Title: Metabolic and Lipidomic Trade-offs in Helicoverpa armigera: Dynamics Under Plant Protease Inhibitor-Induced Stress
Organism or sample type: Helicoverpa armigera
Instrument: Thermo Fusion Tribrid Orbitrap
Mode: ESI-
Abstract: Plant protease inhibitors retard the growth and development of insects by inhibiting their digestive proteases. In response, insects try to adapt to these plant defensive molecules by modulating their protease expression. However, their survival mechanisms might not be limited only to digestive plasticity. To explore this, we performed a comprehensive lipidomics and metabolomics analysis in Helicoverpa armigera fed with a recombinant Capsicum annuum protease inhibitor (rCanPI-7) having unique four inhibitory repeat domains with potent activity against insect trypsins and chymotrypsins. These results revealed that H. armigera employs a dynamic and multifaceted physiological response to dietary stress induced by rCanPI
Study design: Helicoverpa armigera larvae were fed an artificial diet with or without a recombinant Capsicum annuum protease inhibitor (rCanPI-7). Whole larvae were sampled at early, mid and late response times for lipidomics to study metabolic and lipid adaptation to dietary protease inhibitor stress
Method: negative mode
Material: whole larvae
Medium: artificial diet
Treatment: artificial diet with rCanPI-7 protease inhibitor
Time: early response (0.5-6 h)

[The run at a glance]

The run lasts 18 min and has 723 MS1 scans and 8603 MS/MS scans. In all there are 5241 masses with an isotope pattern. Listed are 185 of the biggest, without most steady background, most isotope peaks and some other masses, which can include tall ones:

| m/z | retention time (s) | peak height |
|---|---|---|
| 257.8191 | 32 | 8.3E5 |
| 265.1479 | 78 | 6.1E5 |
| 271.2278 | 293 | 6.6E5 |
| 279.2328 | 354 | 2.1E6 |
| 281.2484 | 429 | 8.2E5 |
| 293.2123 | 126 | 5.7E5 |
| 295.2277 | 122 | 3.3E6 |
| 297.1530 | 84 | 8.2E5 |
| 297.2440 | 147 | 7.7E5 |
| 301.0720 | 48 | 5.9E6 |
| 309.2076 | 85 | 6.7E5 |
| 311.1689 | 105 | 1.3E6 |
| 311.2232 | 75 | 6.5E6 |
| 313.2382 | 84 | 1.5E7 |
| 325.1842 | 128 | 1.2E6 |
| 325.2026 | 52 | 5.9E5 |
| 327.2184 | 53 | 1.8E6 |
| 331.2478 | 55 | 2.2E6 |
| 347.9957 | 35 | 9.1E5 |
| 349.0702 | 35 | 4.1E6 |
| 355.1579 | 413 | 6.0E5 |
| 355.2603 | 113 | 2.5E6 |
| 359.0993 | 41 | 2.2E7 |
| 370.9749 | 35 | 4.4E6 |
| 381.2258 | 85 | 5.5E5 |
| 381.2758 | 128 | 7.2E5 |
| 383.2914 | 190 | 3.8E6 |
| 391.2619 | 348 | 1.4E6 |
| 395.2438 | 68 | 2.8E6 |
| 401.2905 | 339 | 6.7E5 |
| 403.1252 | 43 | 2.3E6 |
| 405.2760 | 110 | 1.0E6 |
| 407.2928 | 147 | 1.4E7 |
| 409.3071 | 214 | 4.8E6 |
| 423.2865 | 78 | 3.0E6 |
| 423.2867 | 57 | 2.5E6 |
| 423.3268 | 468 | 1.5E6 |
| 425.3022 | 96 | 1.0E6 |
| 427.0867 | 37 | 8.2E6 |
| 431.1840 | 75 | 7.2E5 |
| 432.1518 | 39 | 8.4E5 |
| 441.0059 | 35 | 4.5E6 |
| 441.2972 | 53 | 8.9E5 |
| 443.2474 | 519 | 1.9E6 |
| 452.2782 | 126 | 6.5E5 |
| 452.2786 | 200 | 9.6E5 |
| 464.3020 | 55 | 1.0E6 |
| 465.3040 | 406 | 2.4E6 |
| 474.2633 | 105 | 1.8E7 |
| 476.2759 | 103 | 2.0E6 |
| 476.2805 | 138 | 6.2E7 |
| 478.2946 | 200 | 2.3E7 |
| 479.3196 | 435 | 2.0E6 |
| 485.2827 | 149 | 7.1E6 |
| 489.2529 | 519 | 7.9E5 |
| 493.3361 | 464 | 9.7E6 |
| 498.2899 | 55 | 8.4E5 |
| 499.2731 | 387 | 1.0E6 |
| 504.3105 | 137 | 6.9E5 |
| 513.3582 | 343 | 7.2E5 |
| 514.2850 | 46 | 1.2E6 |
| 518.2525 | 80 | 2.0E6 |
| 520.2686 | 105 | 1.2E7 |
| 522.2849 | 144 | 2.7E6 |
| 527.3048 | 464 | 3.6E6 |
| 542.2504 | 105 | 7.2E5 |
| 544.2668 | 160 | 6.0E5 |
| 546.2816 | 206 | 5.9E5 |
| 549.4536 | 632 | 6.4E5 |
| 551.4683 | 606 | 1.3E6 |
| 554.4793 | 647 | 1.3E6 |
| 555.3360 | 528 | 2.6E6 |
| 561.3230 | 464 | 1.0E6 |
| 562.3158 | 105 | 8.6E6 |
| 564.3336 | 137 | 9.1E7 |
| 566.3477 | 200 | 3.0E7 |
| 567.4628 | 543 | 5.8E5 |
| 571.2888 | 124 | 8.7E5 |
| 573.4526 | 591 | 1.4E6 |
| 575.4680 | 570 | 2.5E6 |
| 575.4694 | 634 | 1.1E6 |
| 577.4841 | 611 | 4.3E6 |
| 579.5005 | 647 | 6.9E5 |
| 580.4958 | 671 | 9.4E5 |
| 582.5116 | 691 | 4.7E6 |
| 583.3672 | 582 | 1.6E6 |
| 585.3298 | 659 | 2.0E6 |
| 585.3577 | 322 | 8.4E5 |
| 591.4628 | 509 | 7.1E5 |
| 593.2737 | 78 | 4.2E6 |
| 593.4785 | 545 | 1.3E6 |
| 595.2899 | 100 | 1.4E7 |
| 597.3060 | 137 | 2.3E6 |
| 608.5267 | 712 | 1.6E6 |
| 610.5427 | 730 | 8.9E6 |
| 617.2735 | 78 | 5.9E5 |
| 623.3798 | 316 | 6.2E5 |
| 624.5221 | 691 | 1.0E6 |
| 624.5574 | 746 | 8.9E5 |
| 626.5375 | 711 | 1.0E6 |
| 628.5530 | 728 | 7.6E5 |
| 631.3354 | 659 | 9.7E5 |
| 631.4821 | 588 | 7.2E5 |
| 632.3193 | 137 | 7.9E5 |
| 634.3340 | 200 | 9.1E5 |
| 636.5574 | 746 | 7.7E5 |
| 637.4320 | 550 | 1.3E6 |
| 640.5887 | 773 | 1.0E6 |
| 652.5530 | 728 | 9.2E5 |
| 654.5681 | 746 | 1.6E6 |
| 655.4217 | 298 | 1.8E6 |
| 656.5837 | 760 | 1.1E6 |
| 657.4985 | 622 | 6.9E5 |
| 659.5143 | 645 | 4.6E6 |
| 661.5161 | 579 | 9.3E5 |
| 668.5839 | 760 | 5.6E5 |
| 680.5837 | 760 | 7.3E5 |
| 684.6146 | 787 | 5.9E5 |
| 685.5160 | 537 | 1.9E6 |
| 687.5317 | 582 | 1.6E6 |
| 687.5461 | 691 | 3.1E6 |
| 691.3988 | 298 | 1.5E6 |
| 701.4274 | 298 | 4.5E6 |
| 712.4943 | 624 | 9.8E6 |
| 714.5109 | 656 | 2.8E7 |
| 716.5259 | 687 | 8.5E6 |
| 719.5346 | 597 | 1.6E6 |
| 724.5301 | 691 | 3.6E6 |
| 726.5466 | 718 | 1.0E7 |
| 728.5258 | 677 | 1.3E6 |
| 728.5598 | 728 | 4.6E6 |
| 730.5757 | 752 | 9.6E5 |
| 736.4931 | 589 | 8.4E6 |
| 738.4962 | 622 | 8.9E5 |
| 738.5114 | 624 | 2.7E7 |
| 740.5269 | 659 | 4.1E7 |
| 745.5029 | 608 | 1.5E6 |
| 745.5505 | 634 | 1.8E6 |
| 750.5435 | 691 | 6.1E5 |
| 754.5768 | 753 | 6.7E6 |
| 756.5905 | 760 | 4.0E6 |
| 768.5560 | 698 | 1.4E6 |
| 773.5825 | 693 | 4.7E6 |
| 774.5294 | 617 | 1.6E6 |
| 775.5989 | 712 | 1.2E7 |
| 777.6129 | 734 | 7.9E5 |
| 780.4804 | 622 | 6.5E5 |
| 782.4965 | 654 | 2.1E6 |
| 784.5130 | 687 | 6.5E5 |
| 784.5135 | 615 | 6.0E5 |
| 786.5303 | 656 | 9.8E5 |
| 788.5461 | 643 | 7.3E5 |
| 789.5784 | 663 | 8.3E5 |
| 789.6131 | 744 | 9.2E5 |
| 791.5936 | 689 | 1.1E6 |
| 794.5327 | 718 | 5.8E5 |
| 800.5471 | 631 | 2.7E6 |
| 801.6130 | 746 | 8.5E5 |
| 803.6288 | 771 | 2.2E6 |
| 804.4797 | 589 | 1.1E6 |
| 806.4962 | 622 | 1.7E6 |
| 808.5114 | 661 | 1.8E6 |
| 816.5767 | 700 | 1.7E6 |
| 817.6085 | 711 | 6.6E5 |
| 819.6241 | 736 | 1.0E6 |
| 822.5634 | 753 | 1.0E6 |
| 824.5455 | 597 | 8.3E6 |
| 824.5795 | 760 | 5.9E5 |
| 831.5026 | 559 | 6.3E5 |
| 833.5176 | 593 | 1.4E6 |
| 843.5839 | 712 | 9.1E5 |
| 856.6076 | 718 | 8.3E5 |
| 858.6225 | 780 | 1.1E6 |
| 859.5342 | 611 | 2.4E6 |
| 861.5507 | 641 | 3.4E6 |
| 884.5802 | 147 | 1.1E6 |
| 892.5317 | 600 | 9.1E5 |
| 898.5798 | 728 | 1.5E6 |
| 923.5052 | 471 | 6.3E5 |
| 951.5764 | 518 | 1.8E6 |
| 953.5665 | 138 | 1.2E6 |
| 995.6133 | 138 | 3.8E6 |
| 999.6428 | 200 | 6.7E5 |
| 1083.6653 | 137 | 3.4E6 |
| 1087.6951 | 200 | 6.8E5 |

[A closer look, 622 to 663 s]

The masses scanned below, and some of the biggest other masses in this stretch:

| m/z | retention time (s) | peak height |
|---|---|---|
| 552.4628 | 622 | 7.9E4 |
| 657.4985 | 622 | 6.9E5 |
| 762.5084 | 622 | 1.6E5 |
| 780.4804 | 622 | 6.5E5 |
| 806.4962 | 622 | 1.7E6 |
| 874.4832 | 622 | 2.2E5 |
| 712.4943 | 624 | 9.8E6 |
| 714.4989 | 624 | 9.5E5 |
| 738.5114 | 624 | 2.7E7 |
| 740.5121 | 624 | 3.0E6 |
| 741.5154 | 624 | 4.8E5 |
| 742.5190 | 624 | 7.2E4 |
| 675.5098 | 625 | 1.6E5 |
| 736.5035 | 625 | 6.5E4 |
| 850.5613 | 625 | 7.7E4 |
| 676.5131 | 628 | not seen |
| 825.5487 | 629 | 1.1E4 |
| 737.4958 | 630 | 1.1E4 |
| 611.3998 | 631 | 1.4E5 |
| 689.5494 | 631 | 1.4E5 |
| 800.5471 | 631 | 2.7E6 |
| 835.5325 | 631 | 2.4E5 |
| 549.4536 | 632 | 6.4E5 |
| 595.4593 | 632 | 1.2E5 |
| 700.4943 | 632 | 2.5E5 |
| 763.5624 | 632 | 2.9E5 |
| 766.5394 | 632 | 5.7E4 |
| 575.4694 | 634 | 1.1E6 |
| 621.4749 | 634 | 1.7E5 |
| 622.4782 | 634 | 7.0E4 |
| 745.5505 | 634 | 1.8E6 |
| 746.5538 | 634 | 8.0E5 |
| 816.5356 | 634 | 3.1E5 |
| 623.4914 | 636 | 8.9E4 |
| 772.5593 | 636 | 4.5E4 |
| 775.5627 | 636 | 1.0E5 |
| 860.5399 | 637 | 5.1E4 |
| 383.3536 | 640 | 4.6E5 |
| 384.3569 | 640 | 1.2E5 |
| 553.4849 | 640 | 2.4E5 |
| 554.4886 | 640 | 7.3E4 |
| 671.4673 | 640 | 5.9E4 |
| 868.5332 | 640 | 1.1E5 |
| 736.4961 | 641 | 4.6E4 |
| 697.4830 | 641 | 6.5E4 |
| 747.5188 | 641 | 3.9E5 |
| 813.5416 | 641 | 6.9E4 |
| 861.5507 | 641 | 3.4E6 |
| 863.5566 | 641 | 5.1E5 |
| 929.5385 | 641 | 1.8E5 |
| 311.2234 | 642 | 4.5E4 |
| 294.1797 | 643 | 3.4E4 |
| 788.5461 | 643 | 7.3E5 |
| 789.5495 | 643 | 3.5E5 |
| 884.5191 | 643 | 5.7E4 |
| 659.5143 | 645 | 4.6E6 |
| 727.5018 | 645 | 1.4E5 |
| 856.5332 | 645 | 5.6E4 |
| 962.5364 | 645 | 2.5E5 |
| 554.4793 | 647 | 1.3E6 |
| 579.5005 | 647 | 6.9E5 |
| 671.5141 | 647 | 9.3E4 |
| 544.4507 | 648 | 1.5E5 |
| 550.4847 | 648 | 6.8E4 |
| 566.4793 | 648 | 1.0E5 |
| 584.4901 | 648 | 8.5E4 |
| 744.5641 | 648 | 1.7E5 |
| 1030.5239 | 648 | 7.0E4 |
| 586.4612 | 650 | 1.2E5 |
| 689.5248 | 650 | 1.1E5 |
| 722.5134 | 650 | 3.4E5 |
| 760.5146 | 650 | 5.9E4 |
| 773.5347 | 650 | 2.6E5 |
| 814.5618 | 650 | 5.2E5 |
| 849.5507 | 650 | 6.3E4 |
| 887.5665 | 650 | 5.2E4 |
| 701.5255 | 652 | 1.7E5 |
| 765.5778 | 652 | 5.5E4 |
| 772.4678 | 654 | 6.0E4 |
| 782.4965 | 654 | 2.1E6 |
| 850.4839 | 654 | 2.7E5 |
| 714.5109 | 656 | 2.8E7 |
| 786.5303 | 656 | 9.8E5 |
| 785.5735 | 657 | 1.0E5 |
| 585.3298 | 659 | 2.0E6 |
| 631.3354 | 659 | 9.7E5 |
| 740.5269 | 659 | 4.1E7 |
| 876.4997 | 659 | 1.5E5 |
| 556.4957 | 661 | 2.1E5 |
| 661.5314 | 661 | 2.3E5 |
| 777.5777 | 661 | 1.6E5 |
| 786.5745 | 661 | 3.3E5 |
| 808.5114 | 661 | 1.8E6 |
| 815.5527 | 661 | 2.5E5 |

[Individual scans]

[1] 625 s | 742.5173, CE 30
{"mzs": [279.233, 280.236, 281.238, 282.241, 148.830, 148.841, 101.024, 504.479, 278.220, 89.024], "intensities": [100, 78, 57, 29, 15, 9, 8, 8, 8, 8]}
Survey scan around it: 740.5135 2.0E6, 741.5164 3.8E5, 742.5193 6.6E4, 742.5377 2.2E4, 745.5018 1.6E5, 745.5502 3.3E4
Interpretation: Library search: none. No formula scored well.

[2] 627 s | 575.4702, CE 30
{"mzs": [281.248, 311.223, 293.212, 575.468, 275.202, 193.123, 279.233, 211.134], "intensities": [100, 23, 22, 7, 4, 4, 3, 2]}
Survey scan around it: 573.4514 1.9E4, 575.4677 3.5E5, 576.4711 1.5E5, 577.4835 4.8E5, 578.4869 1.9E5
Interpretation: Ion formula probably C36H63O5-.
Peaks:
m/z 281.248 C18H33O2-
m/z 293.212 C18H29O3-
m/z 311.223 C18H31O4-
m/z 575.468 C36H63O5- (precursor)

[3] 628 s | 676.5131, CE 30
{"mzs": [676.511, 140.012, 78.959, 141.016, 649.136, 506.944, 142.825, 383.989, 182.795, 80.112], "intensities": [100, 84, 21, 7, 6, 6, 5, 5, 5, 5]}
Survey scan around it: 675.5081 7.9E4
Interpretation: A weak lead: PE-Cer 34:1;O3, C36H73N2O7P, [M-H]-. What was isolated is the M+1 isotope of that ion.

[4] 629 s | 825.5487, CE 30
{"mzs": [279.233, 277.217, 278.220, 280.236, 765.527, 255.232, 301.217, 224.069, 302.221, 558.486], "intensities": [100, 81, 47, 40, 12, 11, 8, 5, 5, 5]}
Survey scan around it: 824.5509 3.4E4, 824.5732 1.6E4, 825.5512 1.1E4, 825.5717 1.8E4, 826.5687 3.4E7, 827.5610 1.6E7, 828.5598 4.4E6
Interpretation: Lipid PC 36:5 (C44H78NO8P, [M+HCOO]-); chains and positions are not fixed. What was isolated is the M+1 isotope of that ion. The spectrum may be mixed.

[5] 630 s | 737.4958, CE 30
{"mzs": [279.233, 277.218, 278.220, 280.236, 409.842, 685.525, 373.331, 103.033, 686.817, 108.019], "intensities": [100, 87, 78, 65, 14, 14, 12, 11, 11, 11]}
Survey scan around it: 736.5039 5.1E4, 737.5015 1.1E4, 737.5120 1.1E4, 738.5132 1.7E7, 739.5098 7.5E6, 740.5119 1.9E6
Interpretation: The ion is C41H71NO8P-. What was isolated is the M+1 isotope of that ion.

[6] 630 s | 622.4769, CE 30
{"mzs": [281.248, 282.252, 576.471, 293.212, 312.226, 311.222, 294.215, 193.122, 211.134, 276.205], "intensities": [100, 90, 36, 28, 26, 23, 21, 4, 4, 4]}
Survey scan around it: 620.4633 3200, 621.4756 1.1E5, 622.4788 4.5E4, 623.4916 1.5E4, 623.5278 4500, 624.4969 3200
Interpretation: Ion formula probably C37H65O7-. What was isolated is the M+1 isotope of that ion.

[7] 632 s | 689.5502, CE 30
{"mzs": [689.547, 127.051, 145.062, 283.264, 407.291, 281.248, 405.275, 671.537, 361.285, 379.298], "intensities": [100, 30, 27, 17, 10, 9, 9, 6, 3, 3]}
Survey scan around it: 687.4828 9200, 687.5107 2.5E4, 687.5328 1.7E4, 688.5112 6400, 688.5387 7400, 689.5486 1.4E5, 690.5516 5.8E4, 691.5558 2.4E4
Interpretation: Ion formula probably C41H73N2O6-.
Peaks:
m/z 127.051 C5H7N2O2-
m/z 145.062 C5H9N2O3-
m/z 281.248 C18H33O2-
m/z 283.264 C18H35O2-
m/z 361.285 C22H37N2O2-
m/z 379.298 C22H39N2O3-
m/z 405.275 C23H37N2O4-
m/z 407.291 C23H39N2O4-
m/z 671.537 C41H71N2O5- loss of H2O
m/z 689.547 C41H73N2O6- (precursor)

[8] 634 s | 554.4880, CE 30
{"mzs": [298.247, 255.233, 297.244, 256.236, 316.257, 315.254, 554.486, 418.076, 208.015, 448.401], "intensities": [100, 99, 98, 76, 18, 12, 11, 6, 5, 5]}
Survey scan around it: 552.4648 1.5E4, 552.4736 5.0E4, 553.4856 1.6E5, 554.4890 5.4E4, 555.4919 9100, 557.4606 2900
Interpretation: The ion is C34H65O5-. What was isolated is the M+1 isotope of that ion.

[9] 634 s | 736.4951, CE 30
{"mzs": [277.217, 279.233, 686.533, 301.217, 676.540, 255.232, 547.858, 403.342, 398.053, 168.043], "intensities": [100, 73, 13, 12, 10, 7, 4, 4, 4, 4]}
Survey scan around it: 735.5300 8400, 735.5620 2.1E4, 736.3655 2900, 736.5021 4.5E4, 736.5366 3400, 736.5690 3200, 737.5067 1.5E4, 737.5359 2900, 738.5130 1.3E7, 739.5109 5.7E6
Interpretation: A weak lead: PE 36:5, C41H72NO8P, [M-H]-.
Peaks:
m/z 255.232 C16H31O2-
m/z 277.217 C18H29O2-
m/z 279.233 C18H31O2-
m/z 301.217 C20H29O2-

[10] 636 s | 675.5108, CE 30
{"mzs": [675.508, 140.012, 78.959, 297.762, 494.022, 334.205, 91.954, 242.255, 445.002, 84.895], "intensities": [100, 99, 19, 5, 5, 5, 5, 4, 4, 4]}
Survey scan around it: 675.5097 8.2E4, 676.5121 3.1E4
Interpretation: Likely formula C36H73N2O7P ([M-H]-, ion C36H72N2O7P-). A better scan would help confirm this.
Peaks:
m/z 78.959 O3P-
m/z 140.012 C2H7NO4P-
m/z 675.508 C36H72N2O7P- (precursor)

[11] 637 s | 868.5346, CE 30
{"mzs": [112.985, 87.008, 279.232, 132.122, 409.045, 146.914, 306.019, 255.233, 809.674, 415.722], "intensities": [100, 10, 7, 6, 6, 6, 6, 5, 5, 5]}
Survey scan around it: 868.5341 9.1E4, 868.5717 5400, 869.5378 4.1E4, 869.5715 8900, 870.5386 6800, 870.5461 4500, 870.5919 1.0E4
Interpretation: Ion formula probably C46H79NO12P-. A better scan would help confirm this. Some main peaks are unassigned, so the spectrum may be mixed.

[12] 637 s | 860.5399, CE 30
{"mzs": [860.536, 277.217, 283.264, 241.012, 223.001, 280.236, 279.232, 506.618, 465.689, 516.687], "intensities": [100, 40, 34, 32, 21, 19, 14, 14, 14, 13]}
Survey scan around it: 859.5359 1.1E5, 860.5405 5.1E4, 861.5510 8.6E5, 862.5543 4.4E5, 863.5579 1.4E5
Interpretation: Probably PI 36:3, C45H81O13P, as [M-H]-. What was isolated is the M+1 isotope of that ion.

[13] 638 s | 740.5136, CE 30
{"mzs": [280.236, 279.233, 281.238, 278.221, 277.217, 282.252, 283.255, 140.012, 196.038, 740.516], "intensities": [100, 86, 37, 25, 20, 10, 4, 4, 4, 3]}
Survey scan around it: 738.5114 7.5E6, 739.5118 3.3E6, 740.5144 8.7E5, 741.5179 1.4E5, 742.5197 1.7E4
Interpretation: Ion formula probably C41H73NO8P-. What was isolated is the M+2 isotope of that ion.

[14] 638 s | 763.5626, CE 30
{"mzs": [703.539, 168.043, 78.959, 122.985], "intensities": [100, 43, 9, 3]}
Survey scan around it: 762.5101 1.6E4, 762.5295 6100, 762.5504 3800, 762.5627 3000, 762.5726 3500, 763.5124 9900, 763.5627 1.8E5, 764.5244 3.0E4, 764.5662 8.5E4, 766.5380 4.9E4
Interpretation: Likely formula C39H79N2O7P ([M+HCOO]-, ion C40H80N2O9P-).
Peaks:
m/z 78.959 O3P-
m/z 168.043 C4H11NO4P-
m/z 703.539 C38H76N2O7P- loss of C2H4O2

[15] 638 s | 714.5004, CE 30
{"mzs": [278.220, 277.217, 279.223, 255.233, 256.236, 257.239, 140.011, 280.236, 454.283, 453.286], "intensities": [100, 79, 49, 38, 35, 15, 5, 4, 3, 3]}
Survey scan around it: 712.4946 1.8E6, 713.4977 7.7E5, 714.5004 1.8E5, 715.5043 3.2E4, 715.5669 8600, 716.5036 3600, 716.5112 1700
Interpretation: Ion formula probably C39H71NO8P-. What was isolated is the M+2 isotope of that ion.

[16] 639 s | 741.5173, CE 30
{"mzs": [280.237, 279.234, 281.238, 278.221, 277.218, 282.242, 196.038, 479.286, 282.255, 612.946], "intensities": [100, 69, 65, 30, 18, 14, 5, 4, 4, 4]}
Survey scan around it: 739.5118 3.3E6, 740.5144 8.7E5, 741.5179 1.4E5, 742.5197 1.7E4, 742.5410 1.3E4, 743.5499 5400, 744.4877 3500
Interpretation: Ion formula probably C38H75N2NaO8P-. This ion alone may not settle the call.
Peaks:
m/z 277.218 C18H29O2-
m/z 279.234 C18H31O2-
m/z 479.286 C20H45N2NaO7P-

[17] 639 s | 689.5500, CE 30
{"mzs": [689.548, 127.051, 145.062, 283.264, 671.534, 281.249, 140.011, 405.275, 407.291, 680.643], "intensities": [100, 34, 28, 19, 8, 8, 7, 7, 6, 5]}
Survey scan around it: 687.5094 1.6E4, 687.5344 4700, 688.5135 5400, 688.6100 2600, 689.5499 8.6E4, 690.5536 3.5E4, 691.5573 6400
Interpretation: Ion formula probably C41H73N2O6-.
Peaks:
m/z 127.051 C5H7N2O2-
m/z 140.011 C6H4O4-•
m/z 145.062 C5H9N2O3-
m/z 281.249 C18H33O2-
m/z 283.264 C18H35O2-
m/z 405.275 C23H37N2O4-
m/z 407.291 C23H39N2O4-
m/z 671.534 C41H71N2O5- loss of H2O
m/z 689.548 C41H73N2O6- (precursor)

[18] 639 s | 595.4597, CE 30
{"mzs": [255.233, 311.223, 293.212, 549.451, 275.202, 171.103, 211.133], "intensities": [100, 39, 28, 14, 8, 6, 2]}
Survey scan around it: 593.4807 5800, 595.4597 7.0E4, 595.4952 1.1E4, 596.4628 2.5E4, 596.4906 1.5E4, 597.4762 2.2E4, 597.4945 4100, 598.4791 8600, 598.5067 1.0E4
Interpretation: Ion formula probably C35H63O7-.
Peaks:
m/z 171.103 C9H15O3-
m/z 255.233 C16H31O2-
m/z 275.202 C18H27O2-
m/z 293.212 C18H29O3-
m/z 311.223 C18H31O4-
m/z 549.451 C34H61O5- loss of CH2O2

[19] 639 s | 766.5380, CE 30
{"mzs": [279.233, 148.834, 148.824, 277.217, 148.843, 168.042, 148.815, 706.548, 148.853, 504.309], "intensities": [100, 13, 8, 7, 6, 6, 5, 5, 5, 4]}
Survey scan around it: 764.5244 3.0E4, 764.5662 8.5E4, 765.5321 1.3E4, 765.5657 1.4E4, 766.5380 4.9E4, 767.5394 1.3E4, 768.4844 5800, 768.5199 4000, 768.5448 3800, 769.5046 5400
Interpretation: The ion is C43H77NO8P-. A better scan would help confirm this.
Peaks:
m/z 168.042 C4H11NO4P-
m/z 277.217 C18H29O2-
m/z 279.233 C18H31O2-

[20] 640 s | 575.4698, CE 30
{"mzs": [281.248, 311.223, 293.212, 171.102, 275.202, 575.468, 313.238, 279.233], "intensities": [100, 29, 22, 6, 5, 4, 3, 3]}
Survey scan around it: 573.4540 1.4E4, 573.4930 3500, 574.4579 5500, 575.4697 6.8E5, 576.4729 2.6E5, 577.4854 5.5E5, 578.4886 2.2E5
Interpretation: Ion formula probably C36H63O5-.
Peaks:
m/z 171.102 C9H15O3-
m/z 275.202 C18H27O2-
m/z 281.248 C18H33O2-
m/z 293.212 C18H29O3-
m/z 311.223 C18H31O4-
m/z 575.468 C36H63O5- (precursor)

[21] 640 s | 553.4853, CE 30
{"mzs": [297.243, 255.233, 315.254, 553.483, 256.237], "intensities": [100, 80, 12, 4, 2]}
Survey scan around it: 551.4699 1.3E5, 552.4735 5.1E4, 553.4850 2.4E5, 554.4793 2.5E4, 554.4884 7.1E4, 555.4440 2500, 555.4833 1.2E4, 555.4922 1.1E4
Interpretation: The ion is C34H65O5-. Class: Fatty Acyls.
Peaks:
m/z 255.233 C16H31O2-
m/z 297.243 C18H33O3-
m/z 315.254 C18H35O4-
m/z 553.483 C34H65O5- (precursor)

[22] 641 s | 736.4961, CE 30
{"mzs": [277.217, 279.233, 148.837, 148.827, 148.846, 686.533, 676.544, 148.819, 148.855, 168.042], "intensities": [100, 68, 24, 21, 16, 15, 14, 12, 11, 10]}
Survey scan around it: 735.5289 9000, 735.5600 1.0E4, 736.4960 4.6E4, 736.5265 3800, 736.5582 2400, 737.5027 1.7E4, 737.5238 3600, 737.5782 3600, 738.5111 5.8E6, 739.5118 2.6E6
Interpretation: Likely formula C41H72NO8P ([M-H]-, ion C41H71NO8P-). A better scan would help confirm this.
Peaks:
m/z 168.042 C4H11NO4P-
m/z 277.217 C18H29O2-
m/z 279.233 C18H31O2-

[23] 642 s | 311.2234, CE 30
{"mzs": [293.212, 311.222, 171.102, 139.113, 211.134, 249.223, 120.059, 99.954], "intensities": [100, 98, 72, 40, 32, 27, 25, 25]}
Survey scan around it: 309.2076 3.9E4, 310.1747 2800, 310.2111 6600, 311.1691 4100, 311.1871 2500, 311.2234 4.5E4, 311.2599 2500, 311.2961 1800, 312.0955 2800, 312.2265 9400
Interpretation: The ion is C18H31O4-. Possibly formed in the source.
Peaks:
m/z 139.113 C9H15O-
m/z 171.102 C9H15O3-
m/z 211.134 C12H19O3-
m/z 249.223 C17H29O- loss of CH2O3
m/z 293.212 C18H29O3- loss of H2O
m/z 311.222 C18H31O4- (precursor)

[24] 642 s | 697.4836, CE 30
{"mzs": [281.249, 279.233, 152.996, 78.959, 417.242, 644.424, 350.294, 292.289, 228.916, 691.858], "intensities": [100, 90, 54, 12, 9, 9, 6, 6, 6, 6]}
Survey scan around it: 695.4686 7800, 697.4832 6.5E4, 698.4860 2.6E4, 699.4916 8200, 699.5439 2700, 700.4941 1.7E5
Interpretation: [M-H]- of PA 18:1_18:2, C39H71O8P (rule-based lipid annotation).
Peaks:
m/z 78.959 O3P-
m/z 152.996 C3H6O5P-
m/z 279.233 C18H31O2-
m/z 281.249 C18H33O2-
m/z 417.242 C21H38O6P-

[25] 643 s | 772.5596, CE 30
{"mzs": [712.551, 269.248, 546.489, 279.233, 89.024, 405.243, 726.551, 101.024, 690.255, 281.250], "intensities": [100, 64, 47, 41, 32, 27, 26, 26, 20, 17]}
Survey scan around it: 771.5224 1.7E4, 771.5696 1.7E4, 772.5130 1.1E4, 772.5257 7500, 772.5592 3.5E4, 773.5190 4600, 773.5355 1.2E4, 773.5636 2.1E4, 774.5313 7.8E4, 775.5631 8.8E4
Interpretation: The ion is C42H78NO11-.
Peaks:
m/z 89.024 C3H5O3-
m/z 101.024 C4H5O3-
m/z 269.248 C17H33O2-
m/z 279.233 C18H31O2-
m/z 281.250 C18H33O2-
m/z 405.243 C27H33O3-
m/z 546.489 C35H64NO3-
m/z 712.551 C41H76O9-•
m/z 726.551 C41H76NO9- loss of CH2O2

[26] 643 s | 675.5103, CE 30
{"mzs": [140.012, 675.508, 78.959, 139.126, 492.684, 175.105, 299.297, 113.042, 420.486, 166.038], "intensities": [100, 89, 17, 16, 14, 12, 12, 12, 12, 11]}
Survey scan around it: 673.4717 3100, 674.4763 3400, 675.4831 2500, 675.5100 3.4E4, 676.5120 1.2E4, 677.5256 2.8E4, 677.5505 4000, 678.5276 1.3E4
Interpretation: Ion formula probably C36H72N2O7P-.
Peaks:
m/z 78.959 O3P-
m/z 140.012 C2H7NO4P-
m/z 166.038 C7H6N2O3-•
m/z 675.508 C36H72N2O7P- (precursor)

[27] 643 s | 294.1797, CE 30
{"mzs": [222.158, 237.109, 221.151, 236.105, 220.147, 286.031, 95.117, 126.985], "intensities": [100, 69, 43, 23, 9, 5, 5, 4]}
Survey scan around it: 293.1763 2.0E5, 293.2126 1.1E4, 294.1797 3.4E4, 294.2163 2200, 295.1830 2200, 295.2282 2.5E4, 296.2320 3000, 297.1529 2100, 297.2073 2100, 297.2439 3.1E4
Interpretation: The ion is C17H25O4-. What was isolated is the M+1 isotope of that ion.

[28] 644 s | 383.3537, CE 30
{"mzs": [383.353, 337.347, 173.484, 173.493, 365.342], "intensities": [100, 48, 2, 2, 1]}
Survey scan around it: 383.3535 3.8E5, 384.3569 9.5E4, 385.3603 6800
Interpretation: The ion is C24H47O3-. Class: Fatty Acyls.
Peaks:
m/z 337.347 C23H45O- loss of CH2O2
m/z 383.353 C24H47O3- (precursor)

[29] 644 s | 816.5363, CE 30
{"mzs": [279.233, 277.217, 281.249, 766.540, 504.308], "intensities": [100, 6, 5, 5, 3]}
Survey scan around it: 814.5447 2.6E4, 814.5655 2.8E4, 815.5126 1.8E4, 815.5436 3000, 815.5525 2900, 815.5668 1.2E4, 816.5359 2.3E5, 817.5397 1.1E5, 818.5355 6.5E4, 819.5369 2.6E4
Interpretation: Ion formula probably C44H80ClNO8P-.
Peaks:
m/z 277.217 C18H29O2-
m/z 279.233 C18H31O2-
m/z 281.249 C18H33O2-

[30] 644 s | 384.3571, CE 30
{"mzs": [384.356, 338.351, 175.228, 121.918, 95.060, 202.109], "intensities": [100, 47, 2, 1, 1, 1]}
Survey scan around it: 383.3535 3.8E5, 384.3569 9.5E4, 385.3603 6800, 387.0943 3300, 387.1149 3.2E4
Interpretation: The ion is C24H47O3-. What was isolated is the M+1 isotope of that ion.

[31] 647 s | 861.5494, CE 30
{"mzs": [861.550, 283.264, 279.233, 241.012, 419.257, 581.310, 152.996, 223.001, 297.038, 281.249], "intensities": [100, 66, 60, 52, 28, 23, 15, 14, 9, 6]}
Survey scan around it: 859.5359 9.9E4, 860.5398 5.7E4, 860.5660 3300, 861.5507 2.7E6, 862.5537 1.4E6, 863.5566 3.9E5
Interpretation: The fragments point to phosphatidylinositol: PI 18:0_18:2, C45H83O13P, [M-H]-.
Peaks:
m/z 152.996 C3H6O5P-
m/z 223.001 C6H8O7P-
m/z 241.012 C6H10O8P-
m/z 279.233 C18H31O2-
m/z 281.249 C18H33O2-
m/z 283.264 C18H35O2-
m/z 297.038 C9H14O9P-
m/z 419.257 C21H40O6P-
m/z 581.310 C27H50O11P-
m/z 861.550 C45H82O13P- (precursor)

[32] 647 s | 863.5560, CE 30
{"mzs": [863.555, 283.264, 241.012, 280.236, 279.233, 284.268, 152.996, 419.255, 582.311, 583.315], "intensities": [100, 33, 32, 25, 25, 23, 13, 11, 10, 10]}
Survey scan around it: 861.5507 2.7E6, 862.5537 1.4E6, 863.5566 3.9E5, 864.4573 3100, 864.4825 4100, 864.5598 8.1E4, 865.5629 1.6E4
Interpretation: Probably PI 36:2, C45H83O13P, as [M-H]-. What was isolated is the M+2 isotope of that ion.

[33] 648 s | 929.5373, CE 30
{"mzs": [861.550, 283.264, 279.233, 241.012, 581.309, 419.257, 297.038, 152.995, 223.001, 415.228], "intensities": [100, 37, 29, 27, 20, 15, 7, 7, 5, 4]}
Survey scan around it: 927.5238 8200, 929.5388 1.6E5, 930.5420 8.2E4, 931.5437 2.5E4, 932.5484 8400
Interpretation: Elutes with scan 31, and together they fit one molecule, C45H83O13P, as [M-H]- there and [M-H+HCOONa]- here. Lipid PI 36:2 (C45H83O13P, [M-H+HCOONa]-); chains and positions are not fixed. This ion alone may not settle the call.
Peaks:
m/z 279.233 C18H31O2-
m/z 283.264 C18H35O2-

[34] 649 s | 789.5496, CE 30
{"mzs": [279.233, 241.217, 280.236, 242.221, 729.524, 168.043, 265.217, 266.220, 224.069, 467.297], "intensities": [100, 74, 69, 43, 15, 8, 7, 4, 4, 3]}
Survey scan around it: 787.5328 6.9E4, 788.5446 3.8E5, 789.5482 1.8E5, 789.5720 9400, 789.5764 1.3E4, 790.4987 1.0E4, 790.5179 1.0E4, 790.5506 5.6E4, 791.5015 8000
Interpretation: Ion formula probably C42H79NO10P-.

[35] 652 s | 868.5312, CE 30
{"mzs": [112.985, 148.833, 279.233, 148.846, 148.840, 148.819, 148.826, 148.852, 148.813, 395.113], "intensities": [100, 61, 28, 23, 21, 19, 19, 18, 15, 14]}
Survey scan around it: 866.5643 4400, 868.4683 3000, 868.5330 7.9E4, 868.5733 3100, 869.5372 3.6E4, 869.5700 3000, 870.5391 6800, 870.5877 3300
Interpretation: Ion formula probably C46H79NO12P-. A better scan would help confirm this. Some main peaks are unassigned, so the spectrum may be mixed.

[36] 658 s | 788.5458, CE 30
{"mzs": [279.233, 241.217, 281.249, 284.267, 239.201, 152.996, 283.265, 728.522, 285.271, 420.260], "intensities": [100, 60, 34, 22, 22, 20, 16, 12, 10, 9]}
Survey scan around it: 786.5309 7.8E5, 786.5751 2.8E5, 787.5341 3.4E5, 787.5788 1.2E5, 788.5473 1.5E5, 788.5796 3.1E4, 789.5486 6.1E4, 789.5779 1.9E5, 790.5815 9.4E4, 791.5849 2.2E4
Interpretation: [M+HCOO]- of PC 33:2, C41H78NO8P (rule-based lipid annotation). Only the total of carbons and double bonds is known.
Peaks:
m/z 152.996 C3H6O5P-
m/z 239.201 C15H27O2-
m/z 241.217 C15H29O2-
m/z 279.233 C18H31O2-
m/z 281.249 C18H33O2-
m/z 283.265 C18H35O2-
m/z 728.522 C40H75NO8P- loss of C2H4O2

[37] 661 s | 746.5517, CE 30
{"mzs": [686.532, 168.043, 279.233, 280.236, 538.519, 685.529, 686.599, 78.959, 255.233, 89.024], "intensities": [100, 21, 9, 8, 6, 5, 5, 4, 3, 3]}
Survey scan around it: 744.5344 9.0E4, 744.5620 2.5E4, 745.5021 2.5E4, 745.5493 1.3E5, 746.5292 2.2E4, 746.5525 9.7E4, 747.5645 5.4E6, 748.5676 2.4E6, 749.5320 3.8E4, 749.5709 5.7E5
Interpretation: Ion formula probably C40H78N2O8P-. What was isolated is the M+1 isotope of that ion.

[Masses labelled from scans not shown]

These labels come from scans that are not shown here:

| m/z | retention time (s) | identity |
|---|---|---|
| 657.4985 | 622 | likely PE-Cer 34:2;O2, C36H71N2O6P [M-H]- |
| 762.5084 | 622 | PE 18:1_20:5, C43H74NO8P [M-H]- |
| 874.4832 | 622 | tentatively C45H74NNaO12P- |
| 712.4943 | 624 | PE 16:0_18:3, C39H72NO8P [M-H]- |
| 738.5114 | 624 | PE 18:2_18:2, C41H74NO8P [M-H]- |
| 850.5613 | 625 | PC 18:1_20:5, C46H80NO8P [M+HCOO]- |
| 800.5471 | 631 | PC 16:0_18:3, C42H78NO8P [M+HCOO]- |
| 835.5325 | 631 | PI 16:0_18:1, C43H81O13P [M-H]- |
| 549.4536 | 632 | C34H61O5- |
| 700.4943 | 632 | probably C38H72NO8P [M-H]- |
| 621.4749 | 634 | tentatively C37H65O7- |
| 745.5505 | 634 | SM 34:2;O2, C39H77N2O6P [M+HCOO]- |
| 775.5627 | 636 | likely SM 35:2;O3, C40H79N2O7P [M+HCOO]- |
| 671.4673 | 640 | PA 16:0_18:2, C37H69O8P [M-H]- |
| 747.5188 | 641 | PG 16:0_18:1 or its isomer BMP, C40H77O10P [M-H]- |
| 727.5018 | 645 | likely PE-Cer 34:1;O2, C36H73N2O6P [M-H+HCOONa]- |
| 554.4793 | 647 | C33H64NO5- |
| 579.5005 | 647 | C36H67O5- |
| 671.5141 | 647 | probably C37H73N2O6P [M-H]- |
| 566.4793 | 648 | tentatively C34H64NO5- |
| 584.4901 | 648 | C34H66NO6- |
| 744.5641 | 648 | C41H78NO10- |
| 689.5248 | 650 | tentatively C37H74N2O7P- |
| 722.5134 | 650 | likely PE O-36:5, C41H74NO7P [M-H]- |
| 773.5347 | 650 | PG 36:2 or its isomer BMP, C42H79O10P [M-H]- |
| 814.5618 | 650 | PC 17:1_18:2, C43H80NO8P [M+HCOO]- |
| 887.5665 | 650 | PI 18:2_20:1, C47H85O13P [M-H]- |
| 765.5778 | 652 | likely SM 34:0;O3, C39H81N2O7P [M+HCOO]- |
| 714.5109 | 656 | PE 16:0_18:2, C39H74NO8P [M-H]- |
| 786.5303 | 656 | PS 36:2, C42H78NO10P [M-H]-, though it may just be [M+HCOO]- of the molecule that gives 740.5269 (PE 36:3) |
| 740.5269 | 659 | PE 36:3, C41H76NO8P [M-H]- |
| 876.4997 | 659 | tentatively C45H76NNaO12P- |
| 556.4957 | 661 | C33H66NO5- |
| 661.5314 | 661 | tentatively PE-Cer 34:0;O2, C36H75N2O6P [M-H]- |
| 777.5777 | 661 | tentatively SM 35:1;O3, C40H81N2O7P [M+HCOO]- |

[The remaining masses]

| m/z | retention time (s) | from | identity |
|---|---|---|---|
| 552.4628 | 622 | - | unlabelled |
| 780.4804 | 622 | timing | probably [M-H+HCOONa]- of the molecule that gives 712.4943 (PE 16:0_18:3) |
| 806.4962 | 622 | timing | probably [M-H+HCOONa]- of the molecule that gives 738.5114 (PE 18:2_18:2) |
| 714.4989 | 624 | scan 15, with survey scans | probably an isotope peak of 712.4943 |
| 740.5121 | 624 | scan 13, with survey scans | probably an isotope peak of 738.5114 |
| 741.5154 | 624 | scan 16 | tentatively C38H75N2NaO8P- |
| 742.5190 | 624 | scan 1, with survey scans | probably an isotope peak of 738.5114 |
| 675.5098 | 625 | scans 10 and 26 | probably C36H73N2O7P [M-H]- |
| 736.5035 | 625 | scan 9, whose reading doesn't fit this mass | unlabelled |
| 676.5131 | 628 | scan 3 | perhaps an isotope peak of C36H72N2O7P- (not in the survey scan, so doubtful) |
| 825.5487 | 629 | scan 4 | perhaps an isotope peak of C45H79NO10P- |
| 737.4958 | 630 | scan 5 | perhaps an isotope peak of C41H71NO8P- |
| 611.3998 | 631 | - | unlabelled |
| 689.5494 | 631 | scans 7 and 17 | tentatively C41H73N2O6- |
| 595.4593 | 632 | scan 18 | tentatively C35H63O7- |
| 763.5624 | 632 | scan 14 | probably C39H79N2O7P [M+HCOO]- |
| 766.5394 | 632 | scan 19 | probably C43H77NO8P- |
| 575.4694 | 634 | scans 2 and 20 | tentatively C36H63O5- |
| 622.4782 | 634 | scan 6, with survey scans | probably an isotope peak of 621.4749 |
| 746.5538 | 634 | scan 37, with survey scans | probably an isotope peak of 745.5505 |
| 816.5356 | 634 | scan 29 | tentatively C44H80ClNO8P- |
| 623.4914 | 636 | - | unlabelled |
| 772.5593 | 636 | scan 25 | C42H78NO11- |
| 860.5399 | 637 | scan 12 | perhaps an isotope peak of C45H80O13P- |
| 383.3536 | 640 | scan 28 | C24H47O3- |
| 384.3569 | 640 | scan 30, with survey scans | probably an isotope peak of 383.3536 |
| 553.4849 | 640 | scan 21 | C34H65O5- |
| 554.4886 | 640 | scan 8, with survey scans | probably an isotope peak of 553.4849 |
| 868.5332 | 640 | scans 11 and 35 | tentatively C46H79NO12P- (the spectrum may be mixed) |
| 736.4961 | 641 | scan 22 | probably C41H72NO8P [M-H]- |
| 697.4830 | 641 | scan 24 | PA 18:1_18:2, C39H71O8P [M-H]- |
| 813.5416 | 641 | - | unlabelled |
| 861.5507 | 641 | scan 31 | PI 18:0_18:2, C45H83O13P [M-H]- |
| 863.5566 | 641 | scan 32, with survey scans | probably an isotope peak of 861.5507 |
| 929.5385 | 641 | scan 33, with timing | probably [M-H+HCOONa]- of the molecule that gives 861.5507 (PI 18:0_18:2) |
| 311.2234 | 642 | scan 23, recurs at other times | C18H31O4- (perhaps background, or a peak's tail) |
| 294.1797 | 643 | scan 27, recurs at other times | perhaps an isotope peak of C17H25O4- (perhaps background, or a peak's tail) |
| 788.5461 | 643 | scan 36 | PC 33:2, C41H78NO8P [M+HCOO]- |
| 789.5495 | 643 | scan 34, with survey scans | probably an isotope peak of 788.5461 |
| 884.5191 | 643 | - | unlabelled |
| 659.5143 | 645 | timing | probably [M-H]- of the molecule that gives 727.5018 (likely PE-Cer 34:1;O2) |
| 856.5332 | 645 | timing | probably [M+HCOO+HCOONa]- of the molecule that gives 788.5461 (PC 33:2) |
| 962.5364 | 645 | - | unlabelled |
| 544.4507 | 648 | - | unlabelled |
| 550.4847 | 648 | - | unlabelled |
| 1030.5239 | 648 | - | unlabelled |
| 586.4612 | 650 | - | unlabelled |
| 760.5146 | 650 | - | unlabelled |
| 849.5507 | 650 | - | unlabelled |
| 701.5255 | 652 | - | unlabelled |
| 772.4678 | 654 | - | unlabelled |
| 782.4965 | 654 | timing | probably [M-H+HCOONa]- of the molecule that gives 714.5109 (PE 16:0_18:2) |
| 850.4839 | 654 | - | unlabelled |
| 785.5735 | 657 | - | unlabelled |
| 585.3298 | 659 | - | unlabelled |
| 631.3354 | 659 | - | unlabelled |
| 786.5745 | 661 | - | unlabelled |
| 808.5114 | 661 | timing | probably [M-H+HCOONa]- of the molecule that gives 740.5269 (PE 36:3) |
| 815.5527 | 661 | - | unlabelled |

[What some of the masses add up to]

- At 624 s, 2 masses probably come from one molecule, PE 18:2_18:2 (C41H74NO8P): 738.5114 [M-H]- and 806.4962 [M-H+HCOONa]-.
- At 624 s, 2 masses probably come from one molecule, PE 16:0_18:3 (C39H72NO8P): 712.4943 [M-H]- and 780.4804 [M-H+HCOONa]-.
- At 641 s, 2 masses probably come from one molecule, PI 18:0_18:2 (C45H83O13P): 861.5507 [M-H]- and 929.5385 [M-H+HCOONa]-.
- At 643 s, 2 masses probably come from one molecule, PC 33:2 (C41H78NO8P): 788.5461 [M+HCOO]- and 856.5332 [M+HCOO+HCOONa]-.
- At 645 s, 2 masses probably come from one molecule, likely PE-Cer 34:1;O2 (C36H73N2O6P): 727.5018 [M-H+HCOONa]- and 659.5143 [M-H]-.
- At 656 s, 2 masses probably come from one molecule, PE 16:0_18:2 (C39H74NO8P): 714.5109 [M-H]- and 782.4965 [M-H+HCOONa]-.
- At 659 s, 2 masses probably come from one molecule, PE 36:3 (C41H76NO8P): 740.5269 [M-H]- and 808.5114 [M-H+HCOONa]-.